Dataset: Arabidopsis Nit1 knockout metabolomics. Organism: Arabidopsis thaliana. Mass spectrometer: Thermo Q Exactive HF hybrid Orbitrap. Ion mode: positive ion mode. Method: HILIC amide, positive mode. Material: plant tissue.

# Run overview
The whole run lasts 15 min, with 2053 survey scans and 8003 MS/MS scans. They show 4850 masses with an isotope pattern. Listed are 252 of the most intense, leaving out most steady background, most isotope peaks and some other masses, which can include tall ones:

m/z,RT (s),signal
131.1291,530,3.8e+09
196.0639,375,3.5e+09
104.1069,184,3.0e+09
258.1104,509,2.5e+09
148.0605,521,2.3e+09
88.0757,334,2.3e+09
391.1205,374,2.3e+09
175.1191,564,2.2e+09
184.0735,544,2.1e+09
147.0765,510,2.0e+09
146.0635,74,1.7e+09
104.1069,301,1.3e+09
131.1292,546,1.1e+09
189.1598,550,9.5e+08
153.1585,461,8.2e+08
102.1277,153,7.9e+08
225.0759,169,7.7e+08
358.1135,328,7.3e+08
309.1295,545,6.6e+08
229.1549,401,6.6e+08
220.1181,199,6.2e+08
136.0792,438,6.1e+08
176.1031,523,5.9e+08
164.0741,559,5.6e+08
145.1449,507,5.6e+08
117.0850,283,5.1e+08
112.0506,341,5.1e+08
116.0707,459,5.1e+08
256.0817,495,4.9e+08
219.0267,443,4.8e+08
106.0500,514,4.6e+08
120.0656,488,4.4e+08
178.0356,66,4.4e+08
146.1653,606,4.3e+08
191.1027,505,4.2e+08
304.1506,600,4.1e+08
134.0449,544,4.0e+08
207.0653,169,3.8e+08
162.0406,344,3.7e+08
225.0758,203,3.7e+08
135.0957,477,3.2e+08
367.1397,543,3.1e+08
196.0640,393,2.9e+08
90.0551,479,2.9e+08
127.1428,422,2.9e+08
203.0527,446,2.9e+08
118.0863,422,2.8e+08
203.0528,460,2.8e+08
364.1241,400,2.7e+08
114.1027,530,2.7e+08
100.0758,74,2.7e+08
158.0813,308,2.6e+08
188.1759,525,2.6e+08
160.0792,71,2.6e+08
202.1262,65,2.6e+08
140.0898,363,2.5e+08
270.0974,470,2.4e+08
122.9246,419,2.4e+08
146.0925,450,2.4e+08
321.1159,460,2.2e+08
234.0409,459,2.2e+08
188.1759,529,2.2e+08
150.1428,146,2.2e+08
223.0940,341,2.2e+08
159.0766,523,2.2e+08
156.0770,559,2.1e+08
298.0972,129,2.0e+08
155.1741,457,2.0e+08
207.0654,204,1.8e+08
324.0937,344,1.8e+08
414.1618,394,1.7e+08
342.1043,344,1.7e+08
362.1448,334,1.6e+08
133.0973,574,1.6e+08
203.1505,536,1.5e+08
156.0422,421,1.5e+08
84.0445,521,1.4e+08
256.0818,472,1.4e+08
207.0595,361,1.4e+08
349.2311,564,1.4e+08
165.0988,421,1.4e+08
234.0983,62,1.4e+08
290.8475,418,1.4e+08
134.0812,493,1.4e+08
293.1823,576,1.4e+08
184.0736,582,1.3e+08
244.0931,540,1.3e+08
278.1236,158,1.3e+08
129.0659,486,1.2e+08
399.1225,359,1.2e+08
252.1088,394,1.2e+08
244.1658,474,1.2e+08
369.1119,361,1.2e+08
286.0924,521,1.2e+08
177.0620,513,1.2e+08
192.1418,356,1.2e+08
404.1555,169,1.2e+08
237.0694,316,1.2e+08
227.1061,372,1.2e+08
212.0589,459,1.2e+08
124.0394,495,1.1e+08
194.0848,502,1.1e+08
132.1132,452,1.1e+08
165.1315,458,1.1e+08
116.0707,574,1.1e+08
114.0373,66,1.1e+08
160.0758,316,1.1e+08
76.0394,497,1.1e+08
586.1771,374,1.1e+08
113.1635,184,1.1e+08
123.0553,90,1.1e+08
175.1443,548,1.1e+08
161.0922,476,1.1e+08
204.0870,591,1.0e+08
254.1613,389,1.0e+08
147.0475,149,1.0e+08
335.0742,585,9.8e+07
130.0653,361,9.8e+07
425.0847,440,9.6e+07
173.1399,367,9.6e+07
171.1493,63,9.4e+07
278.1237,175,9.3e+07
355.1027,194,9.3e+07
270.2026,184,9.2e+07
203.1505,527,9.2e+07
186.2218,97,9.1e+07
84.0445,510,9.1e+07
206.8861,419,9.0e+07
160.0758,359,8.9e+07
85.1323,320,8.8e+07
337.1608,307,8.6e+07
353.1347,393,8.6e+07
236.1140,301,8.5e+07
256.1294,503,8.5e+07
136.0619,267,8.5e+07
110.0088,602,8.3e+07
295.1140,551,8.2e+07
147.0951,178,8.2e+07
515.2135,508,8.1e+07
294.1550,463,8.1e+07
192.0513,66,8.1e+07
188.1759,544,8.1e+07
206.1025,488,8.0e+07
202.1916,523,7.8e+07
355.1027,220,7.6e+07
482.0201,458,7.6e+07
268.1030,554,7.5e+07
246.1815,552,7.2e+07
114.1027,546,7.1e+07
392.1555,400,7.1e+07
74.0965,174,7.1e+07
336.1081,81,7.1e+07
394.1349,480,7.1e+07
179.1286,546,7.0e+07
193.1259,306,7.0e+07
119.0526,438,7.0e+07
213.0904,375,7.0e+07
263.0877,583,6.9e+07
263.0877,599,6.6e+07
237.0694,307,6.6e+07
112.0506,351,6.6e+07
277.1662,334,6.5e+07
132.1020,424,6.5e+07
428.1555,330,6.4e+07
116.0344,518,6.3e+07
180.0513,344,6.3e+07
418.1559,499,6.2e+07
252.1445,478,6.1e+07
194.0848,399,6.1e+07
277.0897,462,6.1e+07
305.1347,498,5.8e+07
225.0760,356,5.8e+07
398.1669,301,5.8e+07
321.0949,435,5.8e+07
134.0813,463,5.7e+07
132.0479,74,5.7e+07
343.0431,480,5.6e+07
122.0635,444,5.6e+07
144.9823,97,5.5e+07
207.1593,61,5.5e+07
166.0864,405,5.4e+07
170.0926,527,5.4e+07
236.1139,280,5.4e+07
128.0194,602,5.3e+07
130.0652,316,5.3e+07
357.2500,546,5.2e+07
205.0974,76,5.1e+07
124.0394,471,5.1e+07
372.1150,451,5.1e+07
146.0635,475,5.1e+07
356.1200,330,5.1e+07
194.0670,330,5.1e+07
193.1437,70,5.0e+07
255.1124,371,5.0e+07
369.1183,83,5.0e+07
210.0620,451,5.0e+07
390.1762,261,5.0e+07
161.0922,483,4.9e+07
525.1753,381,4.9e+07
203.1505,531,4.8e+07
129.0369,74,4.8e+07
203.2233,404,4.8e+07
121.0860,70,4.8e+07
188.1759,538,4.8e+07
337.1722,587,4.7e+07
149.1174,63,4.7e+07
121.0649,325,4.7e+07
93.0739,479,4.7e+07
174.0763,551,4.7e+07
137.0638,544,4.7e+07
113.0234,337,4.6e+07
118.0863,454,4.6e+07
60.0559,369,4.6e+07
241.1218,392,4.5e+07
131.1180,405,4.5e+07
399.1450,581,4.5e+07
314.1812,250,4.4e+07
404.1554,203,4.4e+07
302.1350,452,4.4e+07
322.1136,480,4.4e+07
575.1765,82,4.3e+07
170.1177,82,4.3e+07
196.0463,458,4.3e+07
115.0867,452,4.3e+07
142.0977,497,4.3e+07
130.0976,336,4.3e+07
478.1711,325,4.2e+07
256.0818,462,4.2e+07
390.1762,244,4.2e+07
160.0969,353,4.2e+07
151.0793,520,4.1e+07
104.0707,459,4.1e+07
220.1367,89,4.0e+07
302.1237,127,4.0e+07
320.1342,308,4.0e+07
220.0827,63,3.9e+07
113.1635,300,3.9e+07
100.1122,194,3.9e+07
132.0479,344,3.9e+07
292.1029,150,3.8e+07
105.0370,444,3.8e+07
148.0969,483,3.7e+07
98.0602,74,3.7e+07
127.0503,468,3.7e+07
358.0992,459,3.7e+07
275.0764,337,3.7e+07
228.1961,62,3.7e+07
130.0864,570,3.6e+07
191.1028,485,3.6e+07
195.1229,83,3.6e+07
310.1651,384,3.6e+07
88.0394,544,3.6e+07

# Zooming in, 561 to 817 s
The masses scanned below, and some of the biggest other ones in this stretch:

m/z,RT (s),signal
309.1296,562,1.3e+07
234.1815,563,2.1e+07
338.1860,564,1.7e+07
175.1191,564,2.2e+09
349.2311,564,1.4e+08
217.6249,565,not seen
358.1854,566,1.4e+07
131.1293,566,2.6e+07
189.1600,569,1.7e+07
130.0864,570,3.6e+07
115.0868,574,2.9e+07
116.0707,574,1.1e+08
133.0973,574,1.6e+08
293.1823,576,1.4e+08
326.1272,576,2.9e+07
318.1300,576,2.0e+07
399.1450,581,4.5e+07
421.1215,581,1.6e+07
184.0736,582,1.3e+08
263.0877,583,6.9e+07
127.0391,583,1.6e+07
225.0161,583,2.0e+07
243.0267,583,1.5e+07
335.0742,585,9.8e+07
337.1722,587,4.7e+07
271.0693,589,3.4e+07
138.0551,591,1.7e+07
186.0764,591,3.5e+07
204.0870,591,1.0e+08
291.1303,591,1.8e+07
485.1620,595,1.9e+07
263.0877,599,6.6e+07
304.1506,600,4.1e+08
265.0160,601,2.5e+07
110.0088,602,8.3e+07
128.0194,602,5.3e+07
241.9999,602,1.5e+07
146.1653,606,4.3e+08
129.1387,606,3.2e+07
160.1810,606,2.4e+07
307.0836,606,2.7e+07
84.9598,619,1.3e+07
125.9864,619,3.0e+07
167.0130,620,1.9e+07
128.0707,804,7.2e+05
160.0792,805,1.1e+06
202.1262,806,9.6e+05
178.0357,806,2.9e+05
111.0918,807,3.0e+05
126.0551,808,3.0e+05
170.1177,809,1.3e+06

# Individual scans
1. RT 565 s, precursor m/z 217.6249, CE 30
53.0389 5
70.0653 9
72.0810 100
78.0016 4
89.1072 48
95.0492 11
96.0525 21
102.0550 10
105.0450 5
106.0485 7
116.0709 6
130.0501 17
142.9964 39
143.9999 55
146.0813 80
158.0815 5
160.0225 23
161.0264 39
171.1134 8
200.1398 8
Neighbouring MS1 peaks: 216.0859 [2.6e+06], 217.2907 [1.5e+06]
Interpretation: No annotation.

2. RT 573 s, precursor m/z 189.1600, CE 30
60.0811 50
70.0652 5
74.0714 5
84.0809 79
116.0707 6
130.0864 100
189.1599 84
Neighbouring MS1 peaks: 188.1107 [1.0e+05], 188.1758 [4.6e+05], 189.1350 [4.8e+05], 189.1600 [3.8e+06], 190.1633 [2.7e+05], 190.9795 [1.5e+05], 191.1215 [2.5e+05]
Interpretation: Ion formula C9H21N2O2+; adduct and structure open. May be an in-source fragment.
Assigned peaks: m/z 60.0811 C3H10N+; m/z 70.0652 C4H8N+; m/z 84.0809 C5H10N+; m/z 116.0707 C5H10NO2+ (loss of C4H11N); m/z 130.0864 C6H12NO2+ (loss of C3H9N); m/z 189.1599 C9H21N2O2+ (precursor)

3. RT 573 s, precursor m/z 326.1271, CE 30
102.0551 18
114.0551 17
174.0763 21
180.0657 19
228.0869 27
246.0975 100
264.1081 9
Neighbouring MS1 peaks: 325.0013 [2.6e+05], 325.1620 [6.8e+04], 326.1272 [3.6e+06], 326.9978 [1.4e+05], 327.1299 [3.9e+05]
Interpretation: Ion formula C12H24NO7S+; adduct and structure open.
Assigned peaks: m/z 102.0551 C4H8NO2+; m/z 114.0551 C5H8NO2+; m/z 174.0763 C7H12NO4+; m/z 180.0657 C9H10NO3+; m/z 228.0869 C10H14NO5+; m/z 246.0975 C10H16NO6+; m/z 264.1081 C10H18NO7+ (loss of C2H6S)
Chance of each structure for C12H24NO7S [M]+: C[S+](C)CCC(NCC(=O)C(O)C(O)C(O)CO)C(=O)O (in silico): 7%; C[S+](C)CCC(NCC1(O)OCC(O)C(O)C1O)C(=O)O (in silico): 6%; C[S+](C)CCC(NCC1(O)OC(CO)C(O)C1O)C(=O)O (in silico): 5%; other: 82%

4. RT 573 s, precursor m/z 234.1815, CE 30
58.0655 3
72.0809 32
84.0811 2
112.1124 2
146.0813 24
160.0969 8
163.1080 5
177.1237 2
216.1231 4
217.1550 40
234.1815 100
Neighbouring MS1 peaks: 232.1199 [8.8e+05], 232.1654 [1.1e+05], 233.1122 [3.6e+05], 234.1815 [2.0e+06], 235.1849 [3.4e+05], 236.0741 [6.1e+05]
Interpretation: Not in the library, but it fragments like 3-hydroxypropionyl spermidine (NCCCNCCCCNC(=O)CCO) offset by +15.9949 = +O. (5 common, 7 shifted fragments) Likely C10H23N3O3, observed as [M+H]+. Reads as an extra oxygen (hydroxylated or oxidized form).
Assigned peaks: m/z 58.0655 C3H8N+; m/z 72.0809 C4H10N+; m/z 84.0811 C5H10N+; m/z 112.1124 C7H14N+; m/z 146.0813 C6H12NO3+ (loss of C4H12N2); m/z 160.0969 C7H14NO3+ (loss of C3H10N2); m/z 163.1080 C6H15N2O3+ (loss of C4H9N); m/z 177.1237 C7H17N2O3+ (loss of C3H7N); m/z 217.1550 C10H21N2O3+ (loss of NH3); m/z 234.1815 C10H24N3O3+ (precursor)

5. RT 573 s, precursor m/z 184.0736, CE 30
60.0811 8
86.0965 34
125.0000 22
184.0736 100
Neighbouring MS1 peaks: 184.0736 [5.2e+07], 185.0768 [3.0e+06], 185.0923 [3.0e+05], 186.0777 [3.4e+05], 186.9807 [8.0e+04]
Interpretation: Ion formula C5H15NO4P+; adduct and structure open.
Assigned peaks: m/z 60.0811 C3H10N+; m/z 86.0965 C5H12N+ (loss of H3PO4); m/z 125.0000 C2H6O4P+ (loss of C3H9N); m/z 184.0736 C5H15NO4P+ (precursor)

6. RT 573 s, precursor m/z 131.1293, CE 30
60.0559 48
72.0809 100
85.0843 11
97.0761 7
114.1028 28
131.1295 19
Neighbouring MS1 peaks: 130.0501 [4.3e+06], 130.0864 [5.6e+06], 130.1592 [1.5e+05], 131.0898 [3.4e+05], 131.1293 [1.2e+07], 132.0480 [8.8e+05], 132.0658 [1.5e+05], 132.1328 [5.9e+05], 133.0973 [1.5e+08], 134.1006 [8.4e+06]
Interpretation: Ion formula C5H15N4+; adduct and structure open.
Assigned peaks: m/z 72.0809 C4H10N+ (loss of CH5N3); m/z 114.1028 C5H12N3+ (loss of NH3); m/z 131.1295 C5H15N4+ (precursor)

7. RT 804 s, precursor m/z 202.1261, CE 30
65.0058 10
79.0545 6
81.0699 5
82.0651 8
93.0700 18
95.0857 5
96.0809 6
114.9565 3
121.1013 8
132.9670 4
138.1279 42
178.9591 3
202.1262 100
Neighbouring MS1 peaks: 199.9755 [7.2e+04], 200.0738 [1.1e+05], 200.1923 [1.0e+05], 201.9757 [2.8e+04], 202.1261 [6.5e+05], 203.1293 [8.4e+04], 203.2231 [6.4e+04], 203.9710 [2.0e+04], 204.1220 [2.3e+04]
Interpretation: Formula C10H19NOS, ion [M+H]+. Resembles 9-methanesulfinylnonanenitrile (CS(=O)CCCCCCCCC#N) but not peak for peak; possibly an isomer.
Assigned peaks: m/z 79.0545 C6H7+; m/z 81.0699 C6H9+; m/z 82.0651 C5H8N+; m/z 93.0700 C7H9+; m/z 95.0857 C7H11+; m/z 96.0809 C6H10N+; m/z 121.1013 C9H13+; m/z 138.1279 C9H16N+ (loss of CH4OS); m/z 202.1262 C10H20NOS+ (precursor)

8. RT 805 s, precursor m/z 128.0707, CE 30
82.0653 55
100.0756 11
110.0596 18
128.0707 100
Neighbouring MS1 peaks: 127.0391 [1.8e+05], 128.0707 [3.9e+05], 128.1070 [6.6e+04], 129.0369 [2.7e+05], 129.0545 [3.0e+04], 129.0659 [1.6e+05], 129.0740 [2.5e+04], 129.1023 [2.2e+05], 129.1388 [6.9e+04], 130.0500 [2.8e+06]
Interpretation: Ion formula C6H10NO2+; adduct and structure open.
Assigned peaks: m/z 82.0653 C5H8N+ (loss of CH2O2); m/z 100.0756 C5H10NO+ (loss of CO); m/z 110.0596 C6H8NO+ (loss of H2O); m/z 128.0707 C6H10NO2+ (precursor)

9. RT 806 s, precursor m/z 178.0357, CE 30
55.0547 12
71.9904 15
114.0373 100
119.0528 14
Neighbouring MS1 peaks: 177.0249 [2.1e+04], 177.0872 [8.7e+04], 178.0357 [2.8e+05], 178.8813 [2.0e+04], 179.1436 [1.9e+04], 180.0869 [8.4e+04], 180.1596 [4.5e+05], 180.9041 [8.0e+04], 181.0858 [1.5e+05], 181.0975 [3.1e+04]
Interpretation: [M+H]+ of C6H11NOS2: sulforaphane, C[S+]([O-])CCCCN=C=S, or an isomer much like it.
Assigned peaks: m/z 55.0547 C4H7+; m/z 71.9904 C2H2NS+; m/z 114.0373 C5H8NS+ (loss of CH4OS); m/z 119.0528 C5H11OS+ (loss of CHNS)
Chance of each structure for C6H11NOS2 [M+H]+: sulforaphane, C[S+]([O-])CCCCN=C=S: 47%; other: 53%

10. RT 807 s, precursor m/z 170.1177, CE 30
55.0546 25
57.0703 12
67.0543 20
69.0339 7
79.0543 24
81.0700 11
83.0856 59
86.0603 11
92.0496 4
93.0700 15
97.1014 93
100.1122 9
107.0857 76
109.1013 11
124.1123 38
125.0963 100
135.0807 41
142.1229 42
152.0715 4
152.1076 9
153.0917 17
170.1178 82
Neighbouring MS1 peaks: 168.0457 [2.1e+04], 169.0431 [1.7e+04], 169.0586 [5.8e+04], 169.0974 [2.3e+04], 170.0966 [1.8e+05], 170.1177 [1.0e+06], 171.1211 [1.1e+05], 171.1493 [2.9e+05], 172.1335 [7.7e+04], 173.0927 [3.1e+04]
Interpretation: Ion formula C9H16NO2+; adduct and structure open.
Assigned peaks: m/z 55.0546 C4H7+; m/z 57.0703 C4H9+; m/z 67.0543 C5H7+; m/z 69.0339 C4H5O+; m/z 79.0543 C6H7+ (loss of C3H9NO2); m/z 81.0700 C6H9+ (loss of C3H7NO2); m/z 83.0856 C6H11+ (loss of C3H5NO2); m/z 86.0603 C4H8NO+ (loss of C5H8O); m/z 92.0496 C6H6N+; m/z 93.0700 C7H9+ (loss of C2H7NO2); m/z 97.1014 C7H13+ (loss of C2H3NO2); m/z 100.1122 C6H14N+ (loss of C3H2O2); m/z 107.0857 C8H11+ (loss of CH5NO2); m/z 109.1013 C8H13+ (loss of CH3NO2); m/z 124.1123 C8H14N+ (loss of CH2O2); m/z 125.0963 C8H13O+ (loss of CH3NO); m/z 135.0807 C9H11O+ (loss of H2O + NH3); m/z 142.1229 C8H16NO+ (loss of CO); m/z 152.1076 C9H14NO+ (loss of H2O); m/z 153.0917 C9H13O2+ (loss of NH3); m/z 170.1178 C9H16NO2+ (precursor)

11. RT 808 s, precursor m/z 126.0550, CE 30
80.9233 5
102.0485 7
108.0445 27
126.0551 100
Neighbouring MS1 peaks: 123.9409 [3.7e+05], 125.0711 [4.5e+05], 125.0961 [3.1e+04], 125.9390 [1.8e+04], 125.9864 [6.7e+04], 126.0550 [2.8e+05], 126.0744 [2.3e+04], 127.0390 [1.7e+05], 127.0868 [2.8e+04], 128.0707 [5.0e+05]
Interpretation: Ion C6H8NO2+, likely [M+H]+ of C6H7NO2; structure open.
Assigned peaks: m/z 108.0445 C6H6NO+ (loss of H2O); m/z 126.0551 C6H8NO2+ (precursor)
Chance of each structure for C6H7NO2 [M+H]+: 4-Aminocatechol, Nc1ccc(O)c(O)c1: 13%; other: 87%

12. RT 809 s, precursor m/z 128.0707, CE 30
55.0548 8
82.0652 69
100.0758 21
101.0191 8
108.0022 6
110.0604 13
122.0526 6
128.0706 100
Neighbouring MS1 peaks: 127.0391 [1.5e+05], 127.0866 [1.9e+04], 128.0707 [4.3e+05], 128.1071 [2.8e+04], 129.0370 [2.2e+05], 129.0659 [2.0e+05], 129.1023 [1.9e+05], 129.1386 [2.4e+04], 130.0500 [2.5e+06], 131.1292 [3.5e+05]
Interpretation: Ion formula C6H10NO2+; adduct and structure open.
Assigned peaks: m/z 55.0548 C4H7+ (loss of C2H3NO2); m/z 82.0652 C5H8N+ (loss of CH2O2); m/z 100.0758 C5H10NO+ (loss of CO); m/z 110.0604 C6H8NO+ (loss of H2O); m/z 128.0706 C6H10NO2+ (precursor)

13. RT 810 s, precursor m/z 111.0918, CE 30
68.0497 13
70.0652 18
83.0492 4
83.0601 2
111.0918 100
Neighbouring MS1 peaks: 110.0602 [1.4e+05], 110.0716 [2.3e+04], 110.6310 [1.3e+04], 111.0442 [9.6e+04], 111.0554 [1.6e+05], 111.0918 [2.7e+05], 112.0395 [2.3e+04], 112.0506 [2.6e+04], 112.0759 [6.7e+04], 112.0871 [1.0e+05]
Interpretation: Ion formula C6H11N2+; adduct and structure open.
Assigned peaks: m/z 68.0497 C4H6N+ (loss of C2H5N); m/z 70.0652 C4H8N+ (loss of C2H3N); m/z 83.0601 C4H7N2+ (loss of C2H4); m/z 111.0918 C6H11N2+ (precursor)

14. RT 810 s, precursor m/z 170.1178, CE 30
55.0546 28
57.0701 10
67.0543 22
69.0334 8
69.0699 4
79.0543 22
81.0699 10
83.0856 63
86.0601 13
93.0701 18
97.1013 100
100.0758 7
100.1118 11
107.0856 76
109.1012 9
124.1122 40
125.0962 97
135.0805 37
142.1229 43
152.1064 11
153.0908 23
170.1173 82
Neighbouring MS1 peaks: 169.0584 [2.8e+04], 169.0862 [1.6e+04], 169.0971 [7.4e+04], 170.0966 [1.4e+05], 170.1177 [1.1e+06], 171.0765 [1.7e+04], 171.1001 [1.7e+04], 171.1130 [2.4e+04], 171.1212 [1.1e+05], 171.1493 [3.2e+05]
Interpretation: Ion formula C9H16NO2+; adduct and structure open.
Assigned peaks: m/z 55.0546 C4H7+; m/z 57.0701 C4H9+; m/z 67.0543 C5H7+; m/z 69.0334 C4H5O+; m/z 69.0699 C5H9+; m/z 79.0543 C6H7+ (loss of C3H9NO2); m/z 81.0699 C6H9+ (loss of C3H7NO2); m/z 83.0856 C6H11+ (loss of C3H5NO2); m/z 86.0601 C4H8NO+ (loss of C5H8O); m/z 93.0701 C7H9+ (loss of C2H7NO2); m/z 97.1013 C7H13+ (loss of C2H3NO2); m/z 100.0758 C5H10NO+ (loss of C4H6O); m/z 100.1118 C6H14N+ (loss of C3H2O2); m/z 107.0856 C8H11+ (loss of CH5NO2); m/z 109.1012 C8H13+ (loss of CH3NO2); m/z 124.1122 C8H14N+ (loss of CH2O2); m/z 125.0962 C8H13O+ (loss of CH3NO); m/z 135.0805 C9H11O+ (loss of H2O + NH3); m/z 142.1229 C8H16NO+ (loss of CO); m/z 152.1064 C9H14NO+ (loss of H2O); m/z 153.0908 C9H13O2+ (loss of NH3); m/z 170.1173 C9H16NO2+ (precursor)

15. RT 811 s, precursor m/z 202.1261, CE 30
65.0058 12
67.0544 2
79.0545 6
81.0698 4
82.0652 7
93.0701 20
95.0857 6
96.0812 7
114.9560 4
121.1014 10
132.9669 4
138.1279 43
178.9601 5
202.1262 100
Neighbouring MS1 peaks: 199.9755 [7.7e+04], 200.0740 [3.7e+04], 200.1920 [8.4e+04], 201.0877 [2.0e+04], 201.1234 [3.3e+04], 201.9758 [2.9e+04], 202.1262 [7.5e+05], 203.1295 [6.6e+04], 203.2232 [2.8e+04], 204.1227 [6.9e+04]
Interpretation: C10H19NOS, [M+H]+: 9-methanesulfinylnonanenitrile or an isomer (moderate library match). CS(=O)CCCCCCCCC#N.
Assigned peaks: m/z 79.0545 C6H7+; m/z 81.0698 C6H9+; m/z 82.0652 C5H8N+; m/z 93.0701 C7H9+; m/z 95.0857 C7H11+; m/z 96.0812 C6H10N+; m/z 121.1014 C9H13+; m/z 138.1279 C9H16N+ (loss of CH4OS); m/z 202.1262 C10H20NOS+ (precursor)

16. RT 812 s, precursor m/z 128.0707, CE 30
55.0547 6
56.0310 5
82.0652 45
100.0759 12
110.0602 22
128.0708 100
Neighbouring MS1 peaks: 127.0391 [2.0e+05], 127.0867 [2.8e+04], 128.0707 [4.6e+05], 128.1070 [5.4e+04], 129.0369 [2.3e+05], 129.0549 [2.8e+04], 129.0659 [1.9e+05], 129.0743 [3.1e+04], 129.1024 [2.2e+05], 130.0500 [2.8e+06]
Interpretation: Ion formula C6H10NO2+; adduct and structure open.
Assigned peaks: m/z 55.0547 C4H7+ (loss of C2H3NO2); m/z 82.0652 C5H8N+ (loss of CH2O2); m/z 100.0759 C5H10NO+ (loss of CO); m/z 110.0602 C6H8NO+ (loss of H2O); m/z 128.0708 C6H10NO2+ (precursor)

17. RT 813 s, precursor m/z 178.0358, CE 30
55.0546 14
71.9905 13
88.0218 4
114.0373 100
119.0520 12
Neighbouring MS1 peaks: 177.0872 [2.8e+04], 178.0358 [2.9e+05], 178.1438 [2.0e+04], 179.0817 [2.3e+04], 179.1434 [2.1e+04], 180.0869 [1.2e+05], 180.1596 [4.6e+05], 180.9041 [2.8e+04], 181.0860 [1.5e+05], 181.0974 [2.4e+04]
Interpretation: [M+H]+ of C6H11NOS2: sulforaphane, C[S+]([O-])CCCCN=C=S, or an isomer much like it.
Assigned peaks: m/z 55.0546 C4H7+; m/z 71.9905 C2H2NS+; m/z 88.0218 C3H6NS+ (loss of C3H6OS); m/z 114.0373 C5H8NS+ (loss of CH4OS); m/z 119.0520 C5H11OS+ (loss of CHNS)
Chance of each structure for C6H11NOS2 [M+H]+: sulforaphane, C[S+]([O-])CCCCN=C=S: 47%; other: 53%

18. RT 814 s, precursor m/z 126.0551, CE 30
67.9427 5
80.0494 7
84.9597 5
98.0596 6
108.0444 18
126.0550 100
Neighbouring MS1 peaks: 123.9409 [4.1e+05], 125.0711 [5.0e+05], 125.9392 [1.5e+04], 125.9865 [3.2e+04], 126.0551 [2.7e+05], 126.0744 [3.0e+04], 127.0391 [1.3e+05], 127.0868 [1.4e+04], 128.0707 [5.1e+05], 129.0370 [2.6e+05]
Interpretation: Ion C6H8NO2+, likely [M+H]+ of C6H7NO2; structure open.
Assigned peaks: m/z 80.0494 C5H6N+ (loss of CH2O2); m/z 98.0596 C5H8NO+ (loss of CO); m/z 108.0444 C6H6NO+ (loss of H2O); m/z 126.0550 C6H8NO2+ (precursor)
Chance of each structure for C6H7NO2 [M+H]+: 4-Aminocatechol, Nc1ccc(O)c(O)c1: 7%; 4-hydroxy-2-methyl-4H-pyridin-3-one, CC1=NC=CC(O)C1=O: 4%; other: 89%

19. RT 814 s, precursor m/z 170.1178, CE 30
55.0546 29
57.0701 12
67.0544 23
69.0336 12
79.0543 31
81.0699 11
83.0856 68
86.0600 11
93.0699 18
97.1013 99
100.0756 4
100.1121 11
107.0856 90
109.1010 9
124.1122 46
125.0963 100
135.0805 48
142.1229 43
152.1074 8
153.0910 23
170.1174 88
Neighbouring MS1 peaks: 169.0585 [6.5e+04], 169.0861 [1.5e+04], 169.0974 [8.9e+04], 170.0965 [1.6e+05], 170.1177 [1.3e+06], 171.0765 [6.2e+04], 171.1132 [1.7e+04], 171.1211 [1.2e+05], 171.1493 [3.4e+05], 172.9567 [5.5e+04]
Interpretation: Ion formula C9H16NO2+; adduct and structure open.
Assigned peaks: m/z 55.0546 C4H7+; m/z 57.0701 C4H9+; m/z 67.0544 C5H7+; m/z 69.0336 C4H5O+; m/z 79.0543 C6H7+ (loss of C3H9NO2); m/z 81.0699 C6H9+ (loss of C3H7NO2); m/z 83.0856 C6H11+ (loss of C3H5NO2); m/z 86.0600 C4H8NO+ (loss of C5H8O); m/z 93.0699 C7H9+ (loss of C2H7NO2); m/z 97.1013 C7H13+ (loss of C2H3NO2); m/z 100.0756 C5H10NO+ (loss of C4H6O); m/z 100.1121 C6H14N+ (loss of C3H2O2); m/z 107.0856 C8H11+ (loss of CH5NO2); m/z 109.1010 C8H13+ (loss of CH3NO2); m/z 124.1122 C8H14N+ (loss of CH2O2); m/z 125.0963 C8H13O+ (loss of CH3NO); m/z 135.0805 C9H11O+ (loss of H2O + NH3); m/z 142.1229 C8H16NO+ (loss of CO); m/z 152.1074 C9H14NO+ (loss of H2O); m/z 153.0910 C9H13O2+ (loss of NH3); m/z 170.1174 C9H16NO2+ (precursor)

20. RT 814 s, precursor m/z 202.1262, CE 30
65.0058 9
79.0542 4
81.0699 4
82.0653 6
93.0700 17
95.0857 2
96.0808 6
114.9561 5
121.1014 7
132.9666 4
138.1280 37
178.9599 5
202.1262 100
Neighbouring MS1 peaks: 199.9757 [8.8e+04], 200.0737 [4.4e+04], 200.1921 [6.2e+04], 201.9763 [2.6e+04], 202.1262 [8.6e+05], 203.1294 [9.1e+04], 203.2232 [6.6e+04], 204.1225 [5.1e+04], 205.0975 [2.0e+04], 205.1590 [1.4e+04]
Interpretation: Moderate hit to 9-methanesulfinylnonanenitrile, CS(=O)CCCCCCCCC#N; C10H19NOS as [M+H]+. The formula is firmer than the structure.
Assigned peaks: m/z 79.0542 C6H7+; m/z 81.0699 C6H9+; m/z 82.0653 C5H8N+; m/z 93.0700 C7H9+; m/z 95.0857 C7H11+; m/z 96.0808 C6H10N+; m/z 121.1014 C9H13+; m/z 138.1280 C9H16N+ (loss of CH4OS); m/z 202.1262 C10H20NOS+ (precursor)

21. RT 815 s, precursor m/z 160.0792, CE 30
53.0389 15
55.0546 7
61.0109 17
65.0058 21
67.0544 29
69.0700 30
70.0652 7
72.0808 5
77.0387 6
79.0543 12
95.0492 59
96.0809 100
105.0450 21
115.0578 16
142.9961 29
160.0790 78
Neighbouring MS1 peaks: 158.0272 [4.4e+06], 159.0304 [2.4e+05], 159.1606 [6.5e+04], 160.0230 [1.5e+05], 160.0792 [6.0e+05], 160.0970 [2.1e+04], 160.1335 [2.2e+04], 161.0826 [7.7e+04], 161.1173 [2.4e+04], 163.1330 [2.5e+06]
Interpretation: Ion formula C7H14NOS+; adduct and structure open.
Assigned peaks: m/z 53.0389 C4H5+; m/z 55.0546 C4H7+; m/z 61.0109 C2H5S+ (loss of C5H9NO); m/z 65.0058 CH5OS+ (loss of C6H9N); m/z 67.0544 C5H7+ (loss of C2H7NOS); m/z 69.0700 C5H9+ (loss of C2H5NOS); m/z 70.0652 C4H8N+ (loss of C3H6OS); m/z 72.0808 C4H10N+ (loss of C3H4OS); m/z 77.0387 C6H5+; m/z 79.0543 C6H7+; m/z 95.0492 C6H7O+; m/z 96.0809 C6H10N+ (loss of CH4OS); m/z 115.0578 C6H11S+ (loss of CH3NO); m/z 160.0790 C7H14NOS+ (precursor)

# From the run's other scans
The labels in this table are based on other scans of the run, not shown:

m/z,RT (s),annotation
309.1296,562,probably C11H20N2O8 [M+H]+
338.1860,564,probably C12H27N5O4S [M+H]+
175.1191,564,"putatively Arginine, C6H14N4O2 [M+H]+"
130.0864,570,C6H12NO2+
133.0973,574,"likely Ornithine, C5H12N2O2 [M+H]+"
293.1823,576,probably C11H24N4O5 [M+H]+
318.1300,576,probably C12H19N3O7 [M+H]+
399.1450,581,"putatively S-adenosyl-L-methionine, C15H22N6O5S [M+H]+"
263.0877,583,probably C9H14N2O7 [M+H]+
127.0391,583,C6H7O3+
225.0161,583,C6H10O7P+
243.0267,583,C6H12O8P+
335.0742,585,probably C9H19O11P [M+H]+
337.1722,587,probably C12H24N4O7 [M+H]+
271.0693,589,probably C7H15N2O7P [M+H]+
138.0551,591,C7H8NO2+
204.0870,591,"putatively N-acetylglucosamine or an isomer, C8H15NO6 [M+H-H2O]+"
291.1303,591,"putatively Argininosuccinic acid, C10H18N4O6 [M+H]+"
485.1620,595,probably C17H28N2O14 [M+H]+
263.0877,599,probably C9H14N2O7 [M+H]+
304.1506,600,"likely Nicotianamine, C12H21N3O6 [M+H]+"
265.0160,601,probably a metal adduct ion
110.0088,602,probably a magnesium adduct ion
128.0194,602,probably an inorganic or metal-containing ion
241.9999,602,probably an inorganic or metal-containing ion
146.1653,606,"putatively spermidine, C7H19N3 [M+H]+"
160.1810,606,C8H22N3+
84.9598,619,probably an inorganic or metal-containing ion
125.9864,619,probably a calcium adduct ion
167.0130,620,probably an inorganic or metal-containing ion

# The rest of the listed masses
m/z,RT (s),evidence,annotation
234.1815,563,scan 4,probably C10H23N3O3 [M+H]+
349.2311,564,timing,probably [2M+H]+ of the molecule that gives 175.1191 (putatively Arginine)
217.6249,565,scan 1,not assigned
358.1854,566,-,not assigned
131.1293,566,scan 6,C5H15N4+
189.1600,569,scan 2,C9H21N2O2+
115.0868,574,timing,probably [M+H-H2O]+ of the molecule that gives 133.0973 (likely Ornithine)
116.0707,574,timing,probably [M+H-NH3]+ of the molecule that gives 133.0973 (likely Ornithine)
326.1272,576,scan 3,C12H24NO7S+
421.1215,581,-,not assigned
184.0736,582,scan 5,C5H15NO4P+
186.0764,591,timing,probably [M+H-2H2O]+ of the molecule that gives 204.0870 (putatively N-acetylglucosamine or an isomer)
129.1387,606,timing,probably [M+H-NH3]+ of the molecule that gives 146.1653 (putatively spermidine)
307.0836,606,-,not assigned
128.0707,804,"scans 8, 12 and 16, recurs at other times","C6H10NO2+ (perhaps background, or a peak's tail)"
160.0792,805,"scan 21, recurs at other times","C7H14NOS+ (perhaps background, or a peak's tail)"
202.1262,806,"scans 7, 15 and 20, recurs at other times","tentatively 9-methanesulfinylnonanenitrile or an isomer, C10H19NOS [M+H]+ (perhaps background, or a peak's tail)"
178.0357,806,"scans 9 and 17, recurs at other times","sulforaphane or an isomer, C6H11NOS2 [M+H]+ (perhaps background, or a peak's tail)"
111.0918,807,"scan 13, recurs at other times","C6H11N2+ (perhaps background, or a peak's tail)"
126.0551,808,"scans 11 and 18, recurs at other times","probably C6H7NO2 [M+H]+ (perhaps background, or a peak's tail)"
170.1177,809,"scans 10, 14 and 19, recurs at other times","C9H16NO2+ (perhaps background, or a peak's tail)"

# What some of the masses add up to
- At 564 s, 2 masses probably come from one molecule, putatively Arginine (C6H14N4O2): 175.1191 [M+H]+ and 349.2311 [2M+H]+.
- At 574 s, 3 masses probably come from one molecule, likely Ornithine (C5H12N2O2): 133.0973 [M+H]+, 115.0868 [M+H-H2O]+ and 116.0707 [M+H-NH3]+.
- At 591 s, 2 masses probably come from one molecule, putatively N-acetylglucosamine or an isomer (C8H15NO6): 204.0870 [M+H-H2O]+ and 186.0764 [M+H-2H2O]+.
- At 606 s, 2 masses probably come from one molecule, putatively spermidine (C7H19N3): 146.1653 [M+H]+ and 129.1387 [M+H-NH3]+.